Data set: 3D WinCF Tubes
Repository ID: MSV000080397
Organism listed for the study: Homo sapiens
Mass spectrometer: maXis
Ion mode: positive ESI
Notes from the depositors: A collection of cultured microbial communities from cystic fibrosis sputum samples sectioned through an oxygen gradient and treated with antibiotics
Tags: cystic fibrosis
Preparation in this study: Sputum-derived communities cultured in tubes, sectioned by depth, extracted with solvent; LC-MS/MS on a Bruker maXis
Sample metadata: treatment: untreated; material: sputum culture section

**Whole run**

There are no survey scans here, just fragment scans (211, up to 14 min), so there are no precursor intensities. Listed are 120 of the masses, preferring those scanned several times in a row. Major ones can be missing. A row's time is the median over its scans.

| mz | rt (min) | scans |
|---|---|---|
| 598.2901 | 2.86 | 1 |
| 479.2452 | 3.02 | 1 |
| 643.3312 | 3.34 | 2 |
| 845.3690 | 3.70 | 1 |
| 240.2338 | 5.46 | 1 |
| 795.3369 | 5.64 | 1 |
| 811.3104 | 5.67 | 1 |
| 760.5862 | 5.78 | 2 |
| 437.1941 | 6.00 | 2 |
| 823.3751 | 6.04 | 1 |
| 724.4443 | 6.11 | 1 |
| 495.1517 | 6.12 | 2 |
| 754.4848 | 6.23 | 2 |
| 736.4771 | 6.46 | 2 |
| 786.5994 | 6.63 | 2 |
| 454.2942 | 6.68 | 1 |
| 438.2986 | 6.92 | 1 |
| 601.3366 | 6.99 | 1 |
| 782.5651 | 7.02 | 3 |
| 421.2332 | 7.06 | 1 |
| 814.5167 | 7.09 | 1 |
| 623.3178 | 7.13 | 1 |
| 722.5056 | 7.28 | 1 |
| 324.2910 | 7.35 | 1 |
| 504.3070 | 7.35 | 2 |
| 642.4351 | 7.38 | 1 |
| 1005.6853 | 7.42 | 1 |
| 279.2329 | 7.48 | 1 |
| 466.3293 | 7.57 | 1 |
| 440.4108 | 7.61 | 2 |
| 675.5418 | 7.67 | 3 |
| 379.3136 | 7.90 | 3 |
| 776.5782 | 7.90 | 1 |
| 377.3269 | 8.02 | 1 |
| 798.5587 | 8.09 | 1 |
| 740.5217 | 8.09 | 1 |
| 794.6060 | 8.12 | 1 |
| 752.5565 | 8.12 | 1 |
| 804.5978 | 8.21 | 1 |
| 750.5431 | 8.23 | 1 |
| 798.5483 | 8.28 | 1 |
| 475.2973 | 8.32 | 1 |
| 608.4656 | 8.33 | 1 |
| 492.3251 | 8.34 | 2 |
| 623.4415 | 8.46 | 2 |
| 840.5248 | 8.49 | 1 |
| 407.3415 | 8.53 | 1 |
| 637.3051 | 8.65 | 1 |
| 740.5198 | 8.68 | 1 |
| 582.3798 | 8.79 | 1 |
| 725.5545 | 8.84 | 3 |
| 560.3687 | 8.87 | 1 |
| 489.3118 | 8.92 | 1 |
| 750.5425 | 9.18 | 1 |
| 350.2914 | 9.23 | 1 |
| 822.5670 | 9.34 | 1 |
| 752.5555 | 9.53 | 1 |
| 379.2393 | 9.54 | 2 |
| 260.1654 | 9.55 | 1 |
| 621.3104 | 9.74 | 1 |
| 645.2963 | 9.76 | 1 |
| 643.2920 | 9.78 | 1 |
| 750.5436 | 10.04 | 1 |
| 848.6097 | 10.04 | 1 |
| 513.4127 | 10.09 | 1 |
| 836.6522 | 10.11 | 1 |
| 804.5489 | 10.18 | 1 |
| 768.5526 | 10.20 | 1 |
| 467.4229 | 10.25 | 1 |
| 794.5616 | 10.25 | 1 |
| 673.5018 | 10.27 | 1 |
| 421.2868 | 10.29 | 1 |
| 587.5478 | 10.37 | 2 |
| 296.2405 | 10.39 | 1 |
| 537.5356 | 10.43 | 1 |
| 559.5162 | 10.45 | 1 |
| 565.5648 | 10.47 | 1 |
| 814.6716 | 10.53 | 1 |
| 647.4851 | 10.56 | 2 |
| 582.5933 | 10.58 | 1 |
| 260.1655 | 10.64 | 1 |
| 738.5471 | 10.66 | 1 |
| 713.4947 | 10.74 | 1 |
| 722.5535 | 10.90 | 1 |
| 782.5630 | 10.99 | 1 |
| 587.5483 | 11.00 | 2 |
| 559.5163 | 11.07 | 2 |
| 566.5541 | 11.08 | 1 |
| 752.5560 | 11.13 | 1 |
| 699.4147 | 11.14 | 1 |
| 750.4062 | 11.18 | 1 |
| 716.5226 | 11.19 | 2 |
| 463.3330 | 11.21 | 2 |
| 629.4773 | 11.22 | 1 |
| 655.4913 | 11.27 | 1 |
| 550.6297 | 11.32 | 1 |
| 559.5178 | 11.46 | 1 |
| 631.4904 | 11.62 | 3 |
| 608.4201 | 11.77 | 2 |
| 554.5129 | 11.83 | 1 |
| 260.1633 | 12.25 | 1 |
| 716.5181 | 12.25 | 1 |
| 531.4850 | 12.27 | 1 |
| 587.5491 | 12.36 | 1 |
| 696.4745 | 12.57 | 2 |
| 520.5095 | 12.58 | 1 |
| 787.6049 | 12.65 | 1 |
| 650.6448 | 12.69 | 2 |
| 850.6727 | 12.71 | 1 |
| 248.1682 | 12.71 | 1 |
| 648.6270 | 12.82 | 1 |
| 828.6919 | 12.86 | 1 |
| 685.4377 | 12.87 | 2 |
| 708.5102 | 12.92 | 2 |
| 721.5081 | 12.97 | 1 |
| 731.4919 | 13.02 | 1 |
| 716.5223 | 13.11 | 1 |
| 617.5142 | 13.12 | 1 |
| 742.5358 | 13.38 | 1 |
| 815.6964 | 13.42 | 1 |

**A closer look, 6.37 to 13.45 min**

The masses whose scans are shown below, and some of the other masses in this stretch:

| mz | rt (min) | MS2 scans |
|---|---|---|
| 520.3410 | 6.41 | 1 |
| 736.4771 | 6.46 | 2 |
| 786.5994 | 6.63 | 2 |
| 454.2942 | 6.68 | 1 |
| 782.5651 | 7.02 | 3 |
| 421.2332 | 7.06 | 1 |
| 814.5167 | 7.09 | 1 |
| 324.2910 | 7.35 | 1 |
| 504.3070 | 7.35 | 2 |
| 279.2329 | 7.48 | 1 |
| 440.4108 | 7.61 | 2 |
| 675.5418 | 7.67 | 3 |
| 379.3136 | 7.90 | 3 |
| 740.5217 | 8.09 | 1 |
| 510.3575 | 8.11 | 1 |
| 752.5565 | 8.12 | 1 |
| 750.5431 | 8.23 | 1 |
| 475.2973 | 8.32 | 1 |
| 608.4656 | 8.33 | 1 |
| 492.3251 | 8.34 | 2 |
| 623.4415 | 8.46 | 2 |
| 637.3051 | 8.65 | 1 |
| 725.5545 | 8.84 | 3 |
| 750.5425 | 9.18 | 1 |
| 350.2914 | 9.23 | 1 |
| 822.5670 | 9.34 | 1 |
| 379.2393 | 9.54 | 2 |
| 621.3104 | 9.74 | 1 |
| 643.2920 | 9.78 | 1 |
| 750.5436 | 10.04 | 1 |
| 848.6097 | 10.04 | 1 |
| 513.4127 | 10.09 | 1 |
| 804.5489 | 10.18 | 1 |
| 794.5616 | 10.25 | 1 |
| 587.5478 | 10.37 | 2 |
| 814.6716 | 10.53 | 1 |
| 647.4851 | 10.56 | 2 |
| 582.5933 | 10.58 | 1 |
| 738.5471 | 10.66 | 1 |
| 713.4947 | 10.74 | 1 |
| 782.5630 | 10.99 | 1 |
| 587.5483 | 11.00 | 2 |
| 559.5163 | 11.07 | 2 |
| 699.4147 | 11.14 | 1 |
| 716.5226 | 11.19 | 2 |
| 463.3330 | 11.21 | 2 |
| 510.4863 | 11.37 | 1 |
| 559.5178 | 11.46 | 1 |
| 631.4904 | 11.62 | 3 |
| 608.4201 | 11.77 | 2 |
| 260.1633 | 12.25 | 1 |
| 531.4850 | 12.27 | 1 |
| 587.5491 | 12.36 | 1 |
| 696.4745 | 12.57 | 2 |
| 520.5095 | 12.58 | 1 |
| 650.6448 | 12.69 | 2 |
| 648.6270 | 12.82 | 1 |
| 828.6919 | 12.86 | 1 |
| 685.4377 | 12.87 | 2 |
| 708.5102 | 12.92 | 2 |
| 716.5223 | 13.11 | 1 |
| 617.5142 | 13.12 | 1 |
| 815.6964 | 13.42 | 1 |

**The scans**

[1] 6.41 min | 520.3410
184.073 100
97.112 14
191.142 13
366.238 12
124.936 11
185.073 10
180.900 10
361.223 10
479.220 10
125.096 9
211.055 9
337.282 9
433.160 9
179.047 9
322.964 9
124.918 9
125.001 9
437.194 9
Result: Composition C26H51NO7P+; not identified further. Confidence 0.92. Likely class: Glycerophospholipids.
Fragment ions: 125.001: C2H6O4P+; 125.096: C8H13O+; 191.142: C13H19O+; 366.238: C17H37NO5P+

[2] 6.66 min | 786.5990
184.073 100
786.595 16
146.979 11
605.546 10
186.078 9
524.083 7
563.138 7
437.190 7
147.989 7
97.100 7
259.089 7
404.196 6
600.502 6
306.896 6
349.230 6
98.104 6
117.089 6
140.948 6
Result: Composition C44H85NO8P+; not identified further. Confidence 0.96. Likely class: Glycerophospholipids.
Fragment ions: 97.100: C7H13+; 404.196: C22H31NO4P+; 605.546: C39H73O4+; 786.595: precursor

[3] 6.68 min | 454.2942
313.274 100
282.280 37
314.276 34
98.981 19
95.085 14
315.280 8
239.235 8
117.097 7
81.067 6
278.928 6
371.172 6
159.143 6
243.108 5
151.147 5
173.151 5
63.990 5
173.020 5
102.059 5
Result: Level 3: LPE 16:0 | C21H44NO7P | [M+H]+.
Fragment ions: 95.085: C7H11+; 151.147: C11H19+; 173.020: C3H10O6P+; 239.235: C16H31O+; 282.280: C18H36NO+; 313.274: C19H37O3+

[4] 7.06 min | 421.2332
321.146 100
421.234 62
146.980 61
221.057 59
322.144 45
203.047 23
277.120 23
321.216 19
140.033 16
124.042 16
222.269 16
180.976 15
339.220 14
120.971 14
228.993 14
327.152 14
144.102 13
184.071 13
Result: Best ion formula, uncertain: C18H39NaO7P+.

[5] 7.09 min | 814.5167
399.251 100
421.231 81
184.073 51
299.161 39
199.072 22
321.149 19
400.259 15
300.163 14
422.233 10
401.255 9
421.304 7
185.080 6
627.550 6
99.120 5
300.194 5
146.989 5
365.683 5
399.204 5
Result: Best ion formula, uncertain: C36H82NO14P2+. This ion alone may not settle the call. Confidence 0.70.
Fragment ions: 185.080: C9H13O4+; 199.072: C6H16O5P+; 321.149: C21H21O3+

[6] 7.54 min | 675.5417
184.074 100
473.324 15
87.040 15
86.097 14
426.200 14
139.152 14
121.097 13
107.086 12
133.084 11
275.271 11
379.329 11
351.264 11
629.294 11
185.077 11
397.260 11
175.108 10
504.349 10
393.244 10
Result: Level 3: SM 32:1;O2 | C37H75N2O6P | [M+H]+.
Fragment ions: 86.097: C5H12N+; 107.086: C8H11+; 121.097: C4H13N2O2+; 175.108: C7H15N2O3+; 275.271: C20H35+; 379.329: C23H43N2O2+

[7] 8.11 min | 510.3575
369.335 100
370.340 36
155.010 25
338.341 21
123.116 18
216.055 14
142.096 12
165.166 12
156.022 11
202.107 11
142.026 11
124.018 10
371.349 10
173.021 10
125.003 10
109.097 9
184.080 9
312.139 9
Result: Level 3: LPE 20:0 | C25H52NO7P | [M+H]+.
Fragment ions: 123.116: C9H15+; 142.026: C2H9NO4P+; 155.010: C3H8O5P+; 173.021: C3H10O6P+; 202.107: C9H16NO4+; 338.341: C22H44NO+; 369.335: C23H45O3+; 371.349: C23H47O3+

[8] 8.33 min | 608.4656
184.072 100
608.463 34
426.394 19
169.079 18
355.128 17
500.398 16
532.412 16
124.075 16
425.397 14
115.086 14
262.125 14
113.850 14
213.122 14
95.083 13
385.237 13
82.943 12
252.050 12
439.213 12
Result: Ion C32H67NO7P+, likely [M+H]+ of C32H66NO7P; structure open. Confidence 0.80.
Fragment ions: 124.075: C7H10NO+; 385.237: C17H38O7P+; 425.397: C27H53O3+; 426.394: C26H52NO3+; 532.412: C29H59NO5P+; 608.463: precursor

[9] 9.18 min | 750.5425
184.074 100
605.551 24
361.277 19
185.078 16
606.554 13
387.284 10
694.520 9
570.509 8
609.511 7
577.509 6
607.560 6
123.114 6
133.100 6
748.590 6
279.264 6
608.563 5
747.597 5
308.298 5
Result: Best ion formula, uncertain: C43H77NO7P+. Confidence 0.75.
Fragment ions: 133.100: C10H13+; 605.551: C39H73O4+; 606.554: C42H72NO+; 694.520: C40H73NO6P+

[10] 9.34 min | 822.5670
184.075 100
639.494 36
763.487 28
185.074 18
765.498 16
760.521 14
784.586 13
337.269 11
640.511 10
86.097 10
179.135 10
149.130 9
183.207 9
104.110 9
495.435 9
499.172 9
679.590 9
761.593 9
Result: Likely the lipid PC 38:6;O (C46H80NO9P, [M+H]+). Confidence 0.75.
Fragment ions: 86.097: C5H12N+; 679.590: C42H79O6+; 760.521: C44H75NO7P+; 763.487: C43H72O9P+; 765.498: C43H74O9P+

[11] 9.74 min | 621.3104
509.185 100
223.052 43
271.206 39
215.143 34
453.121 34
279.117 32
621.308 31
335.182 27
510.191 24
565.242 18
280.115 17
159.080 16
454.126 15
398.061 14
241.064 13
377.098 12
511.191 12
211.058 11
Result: Ion C33H51O7P2+, likely [M+H]+ of C33H50O7P2; structure open. Confidence 0.93.
Candidates for C33H50O7P2 [M+H]+, with the chance of each: CC(C)(C)c1ccc(OP2OCC3(CO2)COP(=O)(Oc2ccc(C(C)(C)C)cc2C(C)(C)C)OC3)c(C(C)(C)C)c1, p=45%; not listed, p=55%
Fragment ions: 159.080: C11H11O+; 215.143: C15H19O+; 271.206: C19H27O+; 279.117: C22H15+; 453.121: C21H27O7P2+; 509.185: C25H35O7P2+; 565.242: C29H43O7P2+; 621.308: precursor

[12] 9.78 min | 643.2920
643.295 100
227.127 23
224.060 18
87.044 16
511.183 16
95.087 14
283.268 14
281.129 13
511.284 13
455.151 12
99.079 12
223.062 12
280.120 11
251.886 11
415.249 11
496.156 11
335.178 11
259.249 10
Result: Comes out with scan 11, and together they fit one molecule, C33H50O7P2, as [M+H]+ there and [M+Na]+ here. [M+Na]+ of C33H50O7P2; best candidate, uncertain: CC(C)(C)c1ccc(OP2OCC3(CO2)COP(=O)(Oc2ccc(C(C)(C)C)cc2C(C)(C)C)OC3)c(C(C)(C)C)c1. This ion alone may not settle the call. Confidence 0.50.
Fragment ions: 87.044: C4H7O2+; 99.079: C6H11O+; 223.062: C6H18NaO3P2+; 455.151: C23H30NaO4P2+; 643.295: precursor

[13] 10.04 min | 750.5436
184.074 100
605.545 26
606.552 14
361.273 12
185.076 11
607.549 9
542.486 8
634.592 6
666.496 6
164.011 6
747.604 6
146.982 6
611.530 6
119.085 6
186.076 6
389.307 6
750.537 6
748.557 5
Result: Best ion formula, uncertain: C43H77NO7P+. Confidence 0.75.
Fragment ions: 119.085: C9H11+; 164.011: C4H7NO4P+; 361.273: C23H37O3+; 666.496: C42H69NO3P+; 750.537: precursor

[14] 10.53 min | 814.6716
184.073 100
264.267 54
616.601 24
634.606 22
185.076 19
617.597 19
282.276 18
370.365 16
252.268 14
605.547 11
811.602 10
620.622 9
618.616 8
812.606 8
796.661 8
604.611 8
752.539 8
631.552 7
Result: Precursor ion composition C47H93NO7P+; no structure assigned.
Fragment ions: 252.268: C17H34N+; 264.267: C18H34N+; 282.276: C18H36NO+; 370.365: C23H48NO2+; 605.547: C39H73O4+; 616.601: C41H78NO2+; 618.616: C41H80NO2+; 796.661: C47H91NO6P+

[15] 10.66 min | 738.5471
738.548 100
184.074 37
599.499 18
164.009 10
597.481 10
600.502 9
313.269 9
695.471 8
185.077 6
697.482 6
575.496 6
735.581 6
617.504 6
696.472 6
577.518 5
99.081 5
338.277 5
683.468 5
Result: Lipid: PC O-34:5 (C42H76NO7P, [M+H]+).
Fragment ions: 99.081: C6H11O+; 164.009: C4H7NO4P+; 577.518: C37H69O4+; 599.499: C39H67O4+; 617.504: C39H70O3P+; 738.548: precursor

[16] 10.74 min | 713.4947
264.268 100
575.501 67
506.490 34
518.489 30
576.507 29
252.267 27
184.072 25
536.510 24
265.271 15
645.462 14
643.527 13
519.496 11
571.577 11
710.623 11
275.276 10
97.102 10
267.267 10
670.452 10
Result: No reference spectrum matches. No formula scored well. Fragments with one fitting formula: 97.102 C7H13+.

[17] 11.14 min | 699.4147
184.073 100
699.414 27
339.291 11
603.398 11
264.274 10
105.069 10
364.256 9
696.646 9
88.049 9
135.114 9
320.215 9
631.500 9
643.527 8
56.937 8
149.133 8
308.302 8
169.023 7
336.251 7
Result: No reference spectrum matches. No formula scored well. Fragments with one fitting formula: 169.023 C6H5N2O4+, 149.133 C11H17+, 105.069 C8H9+.

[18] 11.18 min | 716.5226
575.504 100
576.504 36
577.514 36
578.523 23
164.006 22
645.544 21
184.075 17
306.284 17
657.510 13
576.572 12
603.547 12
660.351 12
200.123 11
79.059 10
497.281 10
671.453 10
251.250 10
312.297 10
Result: Composition C39H75NO8P+; not identified further. Confidence 0.98.
Fragment ions: 575.504: C37H67O4+; 576.572: C38H74NO2+; 577.514: C37H69O4+

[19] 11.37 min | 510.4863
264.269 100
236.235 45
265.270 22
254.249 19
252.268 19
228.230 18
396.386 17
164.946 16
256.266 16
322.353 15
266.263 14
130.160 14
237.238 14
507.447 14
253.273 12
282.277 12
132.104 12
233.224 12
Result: Lipid: Cer 32:1;O2 (C32H63NO3, [M+H]+).
Fragment ions: 228.230: C14H30NO+; 233.224: C17H29+; 236.235: C16H30N+; 252.268: C17H34N+; 264.269: C18H34N+; 282.277: C18H36NO+

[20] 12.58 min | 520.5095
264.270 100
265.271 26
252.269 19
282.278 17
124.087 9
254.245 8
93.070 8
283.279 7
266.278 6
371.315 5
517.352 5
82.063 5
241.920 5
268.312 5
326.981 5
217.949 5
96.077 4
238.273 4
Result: Lipid: Cer 18:1;O2/16:0 (C34H67NO3, [M+H-H2O]+). Double-bond positions are not determined.
Fragment ions: 93.070: C7H9+; 252.269: C17H34N+; 254.245: C16H32NO+; 282.278: C18H36NO+

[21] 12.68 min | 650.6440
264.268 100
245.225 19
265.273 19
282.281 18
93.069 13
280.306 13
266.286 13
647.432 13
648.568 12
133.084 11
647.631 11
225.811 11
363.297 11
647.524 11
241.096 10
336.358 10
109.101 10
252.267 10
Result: Cer 18:1;O2/24:0, C42H83NO3, [M+H]+; ceramide by its class-specific fragments.
Fragment ions: 93.069: C7H9+; 109.101: C8H13+; 245.225: C18H29+; 252.267: C17H34N+; 264.268: C18H34N+; 266.286: C18H36N+

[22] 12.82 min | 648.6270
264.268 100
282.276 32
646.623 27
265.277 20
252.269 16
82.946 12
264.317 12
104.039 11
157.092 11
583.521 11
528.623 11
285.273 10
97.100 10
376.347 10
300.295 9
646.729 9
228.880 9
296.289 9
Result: ceramide; Cer 18:1;O2/24:1; C42H81NO3; [M+H]+.
Fragment ions: 97.100: C7H13+; 252.269: C17H34N+; 264.268: C18H34N+; 282.276: C18H36NO+

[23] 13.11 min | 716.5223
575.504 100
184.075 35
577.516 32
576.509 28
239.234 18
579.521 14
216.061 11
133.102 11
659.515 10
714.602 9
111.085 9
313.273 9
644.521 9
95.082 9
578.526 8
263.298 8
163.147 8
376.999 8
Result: Composition C39H75NO8P+; not identified further. Confidence 0.99.
Fragment ions: 163.147: C12H19+; 216.061: C5H15NO6P+; 239.234: C16H31O+; 313.273: C19H37O3+; 575.504: C37H67O4+; 577.516: C37H69O4+

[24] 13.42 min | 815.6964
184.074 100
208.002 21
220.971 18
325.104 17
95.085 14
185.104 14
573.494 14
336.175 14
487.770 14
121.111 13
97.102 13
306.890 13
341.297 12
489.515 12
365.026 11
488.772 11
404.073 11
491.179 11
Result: Lipid: SM 42:1;O2 (C47H95N2O6P, [M+H]+).
Fragment ions: 95.085: C7H11+; 97.102: C7H13+; 185.104: C5H18N2O3P+; 489.515: C33H65N2+

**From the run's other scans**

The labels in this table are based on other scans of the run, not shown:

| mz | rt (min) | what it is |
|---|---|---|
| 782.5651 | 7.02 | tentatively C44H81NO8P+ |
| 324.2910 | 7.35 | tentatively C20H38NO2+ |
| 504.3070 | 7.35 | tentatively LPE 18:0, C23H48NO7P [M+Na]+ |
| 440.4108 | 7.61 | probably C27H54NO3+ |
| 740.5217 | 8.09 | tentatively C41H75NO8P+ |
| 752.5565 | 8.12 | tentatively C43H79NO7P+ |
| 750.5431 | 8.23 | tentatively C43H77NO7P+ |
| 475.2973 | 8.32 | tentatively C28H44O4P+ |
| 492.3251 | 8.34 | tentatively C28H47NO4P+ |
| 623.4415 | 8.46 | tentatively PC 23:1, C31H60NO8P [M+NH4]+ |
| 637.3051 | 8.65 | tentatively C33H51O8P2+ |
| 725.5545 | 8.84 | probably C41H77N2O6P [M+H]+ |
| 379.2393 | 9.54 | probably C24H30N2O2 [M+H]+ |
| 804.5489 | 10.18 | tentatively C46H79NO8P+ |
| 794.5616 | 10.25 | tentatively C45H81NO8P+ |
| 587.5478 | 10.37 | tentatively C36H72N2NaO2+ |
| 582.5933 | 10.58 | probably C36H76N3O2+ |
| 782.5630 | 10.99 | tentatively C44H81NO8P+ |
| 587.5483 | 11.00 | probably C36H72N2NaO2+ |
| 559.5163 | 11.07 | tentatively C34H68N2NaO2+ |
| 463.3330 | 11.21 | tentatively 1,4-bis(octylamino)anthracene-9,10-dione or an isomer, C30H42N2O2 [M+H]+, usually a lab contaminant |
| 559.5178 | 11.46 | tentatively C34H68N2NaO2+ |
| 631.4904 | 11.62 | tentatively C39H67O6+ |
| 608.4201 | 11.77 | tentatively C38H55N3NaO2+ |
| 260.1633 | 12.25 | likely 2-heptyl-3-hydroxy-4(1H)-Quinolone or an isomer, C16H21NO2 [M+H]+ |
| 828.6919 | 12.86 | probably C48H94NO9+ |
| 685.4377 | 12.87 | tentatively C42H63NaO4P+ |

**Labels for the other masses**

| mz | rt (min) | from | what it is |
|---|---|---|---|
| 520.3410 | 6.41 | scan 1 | C26H51NO7P+ |
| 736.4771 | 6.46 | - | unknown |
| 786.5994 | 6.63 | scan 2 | C44H85NO8P+ |
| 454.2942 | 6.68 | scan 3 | LPE 16:0, C21H44NO7P [M+H]+ |
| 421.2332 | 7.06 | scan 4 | tentatively C18H39NaO7P+ |
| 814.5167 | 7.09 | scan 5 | tentatively C36H82NO14P2+ |
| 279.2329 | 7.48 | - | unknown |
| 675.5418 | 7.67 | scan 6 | SM 32:1;O2, C37H75N2O6P [M+H]+ |
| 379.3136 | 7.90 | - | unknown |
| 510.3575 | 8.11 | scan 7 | LPE 20:0, C25H52NO7P [M+H]+ |
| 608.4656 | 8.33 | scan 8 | probably C32H66NO7P [M+H]+ |
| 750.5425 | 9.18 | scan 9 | tentatively C43H77NO7P+ |
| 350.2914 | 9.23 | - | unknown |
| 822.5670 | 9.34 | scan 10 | likely PC 38:6;O, C46H80NO9P [M+H]+ |
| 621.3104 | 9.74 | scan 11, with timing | probably [M+H]+ of the molecule that gives 643.2920 (C33H50O7P2), usually a lab contaminant |
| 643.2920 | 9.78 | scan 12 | tentatively CC(C)(C)c1ccc(OP2OCC3(CO2)COP(=O)(Oc2ccc(C(C)(C)C)cc2C(C)(C)C)OC3)c(C(C)(C)C)c1, C33H50O7P2 [M+Na]+, usually a lab contaminant |
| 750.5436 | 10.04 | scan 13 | tentatively C43H77NO7P+ |
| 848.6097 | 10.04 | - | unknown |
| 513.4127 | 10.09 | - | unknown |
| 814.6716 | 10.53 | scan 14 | C47H93NO7P+ |
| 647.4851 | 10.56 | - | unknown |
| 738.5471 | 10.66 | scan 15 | PC O-34:5, C42H76NO7P [M+H]+ |
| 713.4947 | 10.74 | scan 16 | unknown |
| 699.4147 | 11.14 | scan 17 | unknown |
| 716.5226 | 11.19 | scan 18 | C39H75NO8P+ |
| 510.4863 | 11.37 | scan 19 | Cer 32:1;O2, C32H63NO3 [M+H]+ |
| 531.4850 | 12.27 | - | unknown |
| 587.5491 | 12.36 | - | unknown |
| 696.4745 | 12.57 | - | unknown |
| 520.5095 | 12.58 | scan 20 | Cer 18:1;O2/16:0, C34H67NO3 [M+H-H2O]+ |
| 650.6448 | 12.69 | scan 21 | Cer 18:1;O2/24:0, C42H83NO3 [M+H]+ |
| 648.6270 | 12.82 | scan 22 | Cer 18:1;O2/24:1, C42H81NO3 [M+H]+ |
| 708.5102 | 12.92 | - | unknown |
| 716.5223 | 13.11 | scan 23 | C39H75NO8P+ |
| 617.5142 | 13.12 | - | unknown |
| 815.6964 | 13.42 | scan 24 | SM 42:1;O2, C47H95N2O6P [M+H]+ |

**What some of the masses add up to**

- At 9.78 min, 2 masses probably come from one molecule, tentatively CC(C)(C)c1ccc(OP2OCC3(CO2)COP(=O)(Oc2ccc(C(C)(C)C)cc2C(C)(C)C)OC3)c(C(C)(C)C)c1 (C33H50O7P2), usually a lab contaminant: 643.2920 [M+Na]+ and 621.3104 [M+H]+.